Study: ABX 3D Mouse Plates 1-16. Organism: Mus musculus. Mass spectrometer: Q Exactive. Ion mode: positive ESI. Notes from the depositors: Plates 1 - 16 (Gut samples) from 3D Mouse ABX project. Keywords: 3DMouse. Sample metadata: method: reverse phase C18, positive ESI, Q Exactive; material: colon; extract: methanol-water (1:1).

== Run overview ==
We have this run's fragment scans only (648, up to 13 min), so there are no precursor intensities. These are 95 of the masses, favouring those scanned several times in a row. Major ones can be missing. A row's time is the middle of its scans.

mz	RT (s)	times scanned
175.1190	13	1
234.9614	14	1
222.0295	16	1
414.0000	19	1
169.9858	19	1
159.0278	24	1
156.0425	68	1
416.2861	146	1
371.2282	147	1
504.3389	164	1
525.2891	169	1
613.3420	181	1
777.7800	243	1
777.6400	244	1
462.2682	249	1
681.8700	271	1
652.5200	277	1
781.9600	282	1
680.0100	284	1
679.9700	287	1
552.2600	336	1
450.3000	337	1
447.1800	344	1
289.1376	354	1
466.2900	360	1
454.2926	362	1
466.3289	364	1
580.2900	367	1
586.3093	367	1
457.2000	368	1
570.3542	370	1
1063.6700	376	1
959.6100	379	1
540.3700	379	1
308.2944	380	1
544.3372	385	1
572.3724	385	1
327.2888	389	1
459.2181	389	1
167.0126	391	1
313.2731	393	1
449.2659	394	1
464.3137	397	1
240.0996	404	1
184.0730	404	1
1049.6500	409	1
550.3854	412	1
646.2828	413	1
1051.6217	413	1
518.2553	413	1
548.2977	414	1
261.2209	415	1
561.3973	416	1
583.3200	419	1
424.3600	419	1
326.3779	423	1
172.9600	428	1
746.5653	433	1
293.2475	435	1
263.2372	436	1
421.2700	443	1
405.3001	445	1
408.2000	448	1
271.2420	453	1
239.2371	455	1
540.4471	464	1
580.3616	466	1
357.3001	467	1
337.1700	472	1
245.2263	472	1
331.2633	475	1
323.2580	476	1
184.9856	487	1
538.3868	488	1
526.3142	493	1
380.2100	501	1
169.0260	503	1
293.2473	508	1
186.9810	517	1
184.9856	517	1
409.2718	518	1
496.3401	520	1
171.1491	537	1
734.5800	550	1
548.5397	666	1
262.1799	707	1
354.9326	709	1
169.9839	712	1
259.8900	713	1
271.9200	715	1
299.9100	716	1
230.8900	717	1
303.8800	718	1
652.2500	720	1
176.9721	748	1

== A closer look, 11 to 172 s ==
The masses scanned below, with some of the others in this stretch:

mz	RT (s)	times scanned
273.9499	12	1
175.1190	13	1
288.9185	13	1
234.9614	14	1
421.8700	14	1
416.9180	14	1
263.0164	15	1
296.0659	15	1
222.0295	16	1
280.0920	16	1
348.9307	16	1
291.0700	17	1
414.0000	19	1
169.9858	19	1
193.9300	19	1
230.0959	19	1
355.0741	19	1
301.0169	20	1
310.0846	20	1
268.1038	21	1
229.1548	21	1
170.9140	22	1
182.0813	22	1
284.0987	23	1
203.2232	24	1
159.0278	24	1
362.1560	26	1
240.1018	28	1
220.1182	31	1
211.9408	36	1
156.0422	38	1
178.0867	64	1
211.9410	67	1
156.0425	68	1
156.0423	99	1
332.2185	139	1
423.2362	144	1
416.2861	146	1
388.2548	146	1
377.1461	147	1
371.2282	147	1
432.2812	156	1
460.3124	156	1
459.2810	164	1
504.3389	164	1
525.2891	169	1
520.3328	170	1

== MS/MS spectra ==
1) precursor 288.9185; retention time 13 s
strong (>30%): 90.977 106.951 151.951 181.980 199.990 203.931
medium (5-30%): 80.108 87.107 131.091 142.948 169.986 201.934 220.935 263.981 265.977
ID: Reads as inorganic or metal-containing ion.

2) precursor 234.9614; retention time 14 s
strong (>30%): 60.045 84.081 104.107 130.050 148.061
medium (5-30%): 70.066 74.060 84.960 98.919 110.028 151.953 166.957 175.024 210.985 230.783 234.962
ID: Reads as inorganic or metal-containing ion. A better scan would help confirm this.

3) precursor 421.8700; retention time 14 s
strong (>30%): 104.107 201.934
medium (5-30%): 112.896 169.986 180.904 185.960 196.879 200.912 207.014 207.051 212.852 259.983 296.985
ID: Reads as inorganic or metal-containing ion.

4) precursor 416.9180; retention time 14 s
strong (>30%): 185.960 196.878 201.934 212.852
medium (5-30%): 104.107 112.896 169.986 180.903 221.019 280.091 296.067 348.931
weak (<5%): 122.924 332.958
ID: Reads as inorganic or metal-containing ion.

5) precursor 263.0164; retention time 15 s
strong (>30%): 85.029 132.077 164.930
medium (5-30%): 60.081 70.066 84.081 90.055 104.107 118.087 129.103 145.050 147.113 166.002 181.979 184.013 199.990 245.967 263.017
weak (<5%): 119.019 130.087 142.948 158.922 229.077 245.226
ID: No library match. Formula: undetermined. By mass alone: 85.029 C4H5O2+, 60.081 C3H10N+. Possible markers: 85.029 (the acylcarnitine marker).

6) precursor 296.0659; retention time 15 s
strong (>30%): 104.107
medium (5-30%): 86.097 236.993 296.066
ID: Likely Glycero-3-phosphocholine, C[N+](C)(C)CCOP(=O)([O-])OCC(O)CO (C8H20NO6P, [M+K]+).
Possible structures for C8H20NO6P [M+K]+ (probability):
  Glycero-3-phosphocholine, C[N+](C)(C)CCOP(=O)([O-])OCC(O)CO 0.87
  something else 0.13
Assigned peaks:
  296.066 = precursor
  236.993 = C5H11KO6P+
  104.107 = C5H14NO+ choline
  86.097 = C5H12N+

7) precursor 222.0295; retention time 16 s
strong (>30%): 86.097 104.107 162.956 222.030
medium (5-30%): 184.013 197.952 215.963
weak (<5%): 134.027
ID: [M+K]+ of C5H14NO4P; best candidate, uncertain: Phosphocholine, C[N+](C)(C)CCOP(=O)([O-])O.
Possible structures for C5H14NO4P [M+K]+ (probability):
  Phosphocholine, C[N+](C)(C)CCOP(=O)([O-])O 0.63
  something else 0.37
Assigned peaks:
  222.030 = precursor
  162.956 = C2H5KO4P+
  104.107 = C5H14NO+
  86.097 = C5H12N+

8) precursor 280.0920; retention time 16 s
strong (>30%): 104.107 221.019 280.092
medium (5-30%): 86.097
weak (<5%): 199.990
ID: Elutes with scan 6, and the two masses fit one molecule, C8H20NO6P, as [M+K]+ there and [M+Na]+ here. Glycero-3-phosphocholine, C[N+](C)(C)CCOP(=O)([O-])OCC(O)CO; C8H20NO6P, [M+Na]+. No standard was run. Likely class: Glycerophospholipids.
Possible structures for C8H20NO6P [M+Na]+ (probability):
  Glycero-3-phosphocholine, C[N+](C)(C)CCOP(=O)([O-])OCC(O)CO 0.98
  something else 0.02
Assigned peaks:
  280.092 = precursor
  221.019 = C5H11NaO6P+
  104.107 = C5H14NO+ choline
  86.097 = C5H12N+

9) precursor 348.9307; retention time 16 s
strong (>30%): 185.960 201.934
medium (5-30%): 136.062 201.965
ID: Reads as inorganic or metal-containing ion.

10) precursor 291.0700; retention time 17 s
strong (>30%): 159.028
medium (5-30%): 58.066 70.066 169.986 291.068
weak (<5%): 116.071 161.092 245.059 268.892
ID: Likely Inosine, O=c1nc[nH]c2c1ncn2C1OC(CO)C(O)C1O (C10H12N4O5, [M+Na]+).
Possible structures for C10H12N4O5 [M+Na]+ (probability):
  Inosine, O=c1nc[nH]c2c1ncn2C1OC(CO)C(O)C1O 0.70
  Allopurinol riboside, OCC1OC(n2ncc3c(O)ncnc32)C(O)C1O 0.04
  something else 0.26
Assigned peaks:
  291.068 = precursor
  159.028 = C5H4N4NaO+
  116.071 = C5H10NO2+
  70.066 = C4H8N+
  58.066 = C3H8N+

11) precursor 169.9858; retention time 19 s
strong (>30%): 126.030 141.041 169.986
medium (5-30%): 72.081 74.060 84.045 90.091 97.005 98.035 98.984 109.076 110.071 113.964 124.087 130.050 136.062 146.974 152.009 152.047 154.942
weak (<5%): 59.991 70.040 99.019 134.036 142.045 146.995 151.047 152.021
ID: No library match. Formula: undetermined.

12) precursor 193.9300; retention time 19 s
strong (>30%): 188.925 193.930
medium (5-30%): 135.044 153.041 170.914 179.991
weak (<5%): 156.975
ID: Reads as inorganic or metal-containing ion.

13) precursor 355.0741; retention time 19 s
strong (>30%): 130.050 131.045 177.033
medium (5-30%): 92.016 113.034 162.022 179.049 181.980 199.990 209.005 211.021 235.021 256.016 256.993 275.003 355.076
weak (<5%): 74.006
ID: [M+H]+ of C10H18N4O6S2; probably Cys-Gly disulfide, NC(CSSCC(N)C(=O)NCC(=O)O)C(=O)NCC(=O)O or a near isomer.
Assigned peaks:
  355.076 = precursor
  275.003 = C8H9N3O4S2+•
  235.021 = C7H11N2O3S2+
  211.021 = C5H11N2O3S2+
  209.005 = C5H9N2O3S2+
  179.049 = C5H11N2O3S+
  177.033 = C5H9N2O3S+
  162.022 = C5H8NO3S+
  131.045 = C4H7N2O3+
  130.050 = C5H8NO3+
  113.034 = C4H5N2O2+
  92.016 = C2H6NOS+
  74.006 = C2H4NS+

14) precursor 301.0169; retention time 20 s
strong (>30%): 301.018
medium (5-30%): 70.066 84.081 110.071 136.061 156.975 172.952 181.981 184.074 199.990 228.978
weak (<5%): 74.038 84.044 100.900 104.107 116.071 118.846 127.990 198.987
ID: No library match. Formula: undetermined. By mass alone: 84.081 C5H10N+, 84.044 C4H6NO+, 70.066 C4H8N+. Possible markers: 84.081 (lysine or pipecolate immonium), 84.044 (glutamate or glutamine fragment), 70.066 (proline immonium).

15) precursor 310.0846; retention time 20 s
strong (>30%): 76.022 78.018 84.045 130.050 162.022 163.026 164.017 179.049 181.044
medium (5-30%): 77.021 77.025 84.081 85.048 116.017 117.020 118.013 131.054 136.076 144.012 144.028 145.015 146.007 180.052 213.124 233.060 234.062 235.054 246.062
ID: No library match. Formula: undetermined. By mass alone: 136.076 C8H10NO+, 130.050 C5H8NO3+, 84.081 C5H10N+, 84.045 C4H6NO+. Possible markers: 84.045 (glutamate or glutamine fragment).

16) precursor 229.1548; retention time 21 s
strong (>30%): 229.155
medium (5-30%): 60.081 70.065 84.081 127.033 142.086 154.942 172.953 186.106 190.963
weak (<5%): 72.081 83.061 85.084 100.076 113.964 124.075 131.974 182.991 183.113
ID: Composition C11H21N2O3+; not identified further. A better scan would help confirm this.

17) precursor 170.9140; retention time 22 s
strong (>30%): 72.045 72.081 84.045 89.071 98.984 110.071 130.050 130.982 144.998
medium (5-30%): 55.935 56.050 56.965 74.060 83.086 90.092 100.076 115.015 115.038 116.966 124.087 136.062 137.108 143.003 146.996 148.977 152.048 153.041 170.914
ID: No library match. Formula: undetermined.

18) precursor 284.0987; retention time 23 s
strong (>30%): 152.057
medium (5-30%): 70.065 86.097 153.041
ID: [M+H]+ of C10H13N5O5; best candidate, uncertain: Guanosine, Nc1nc2c(ncn2C2OC(CO)C(O)C2O)c(=O)[nH]1.
Possible structures for C10H13N5O5 [M+H]+ (probability):
  Guanosine, Nc1nc2c(ncn2C2OC(CO)C(O)C2O)c(=O)[nH]1 0.66
  something else 0.34
Assigned peaks:
  153.041 = C5H5N4O2+
  152.057 = C5H6N5O+
  70.065 = C4H8N+

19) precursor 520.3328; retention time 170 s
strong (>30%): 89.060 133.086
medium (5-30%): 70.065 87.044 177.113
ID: Composition C22H50NO12+; not identified further.
Assigned peaks:
  177.113 = C8H17O4+
  133.086 = C6H13O3+
  89.060 = C4H9O2+
  87.044 = C4H7O2+

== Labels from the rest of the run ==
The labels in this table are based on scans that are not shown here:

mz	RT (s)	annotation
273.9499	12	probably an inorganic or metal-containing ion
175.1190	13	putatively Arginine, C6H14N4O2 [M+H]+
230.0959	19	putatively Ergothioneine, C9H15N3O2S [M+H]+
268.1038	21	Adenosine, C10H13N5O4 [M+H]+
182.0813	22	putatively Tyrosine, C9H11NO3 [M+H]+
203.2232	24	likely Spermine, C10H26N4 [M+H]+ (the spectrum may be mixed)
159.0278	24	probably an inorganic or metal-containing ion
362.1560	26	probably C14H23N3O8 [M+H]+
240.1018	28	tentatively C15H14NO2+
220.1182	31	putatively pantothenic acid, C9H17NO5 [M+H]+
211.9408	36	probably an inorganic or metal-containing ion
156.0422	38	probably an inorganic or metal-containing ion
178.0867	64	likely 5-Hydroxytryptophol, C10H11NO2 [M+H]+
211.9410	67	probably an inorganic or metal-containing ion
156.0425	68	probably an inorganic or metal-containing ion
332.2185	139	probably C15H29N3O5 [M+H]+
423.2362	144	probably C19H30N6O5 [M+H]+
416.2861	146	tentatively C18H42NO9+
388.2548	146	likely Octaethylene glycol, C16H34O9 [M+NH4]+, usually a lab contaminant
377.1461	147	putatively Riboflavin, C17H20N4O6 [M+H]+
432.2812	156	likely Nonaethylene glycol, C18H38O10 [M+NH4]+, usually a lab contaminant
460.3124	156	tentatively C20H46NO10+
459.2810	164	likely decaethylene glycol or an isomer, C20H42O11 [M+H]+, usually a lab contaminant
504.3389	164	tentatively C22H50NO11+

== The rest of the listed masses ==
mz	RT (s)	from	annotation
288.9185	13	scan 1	probably an inorganic or metal-containing ion
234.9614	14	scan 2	probably an inorganic or metal-containing ion
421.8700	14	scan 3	probably an inorganic or metal-containing ion
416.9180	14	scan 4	probably an inorganic or metal-containing ion
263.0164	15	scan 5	not assigned
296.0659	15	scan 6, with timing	probably [M+K]+ of the molecule that gives 280.0920 (Glycero-3-phosphocholine)
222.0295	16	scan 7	tentatively Phosphocholine, C5H14NO4P [M+K]+
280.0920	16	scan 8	Glycero-3-phosphocholine, C8H20NO6P [M+Na]+
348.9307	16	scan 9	probably an inorganic or metal-containing ion
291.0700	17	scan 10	likely Inosine, C10H12N4O5 [M+Na]+
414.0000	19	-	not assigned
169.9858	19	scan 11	not assigned
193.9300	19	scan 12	probably an inorganic or metal-containing ion
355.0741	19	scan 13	likely Cys-Gly disulfide or an isomer, C10H18N4O6S2 [M+H]+
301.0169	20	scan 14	not assigned
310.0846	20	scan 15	not assigned
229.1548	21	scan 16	probably C11H21N2O3+
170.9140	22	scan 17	not assigned
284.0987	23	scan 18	tentatively Guanosine, C10H13N5O5 [M+H]+
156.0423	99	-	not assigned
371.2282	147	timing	probably [M+H]+ of the molecule that gives 388.2548 (likely Octaethylene glycol), usually a lab contaminant
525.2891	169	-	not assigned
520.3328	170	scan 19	C22H50NO12+, in a PEG-type series, so probably a contaminant

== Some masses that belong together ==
- At 16 s, 2 masses probably come from one molecule, Glycero-3-phosphocholine (C8H20NO6P): 280.0920 [M+Na]+ and 296.0659 [M+K]+.
- At 146 s, 2 masses probably come from one molecule, likely Octaethylene glycol (C16H34O9), usually a lab contaminant: 388.2548 [M+NH4]+ and 371.2282 [M+H]+.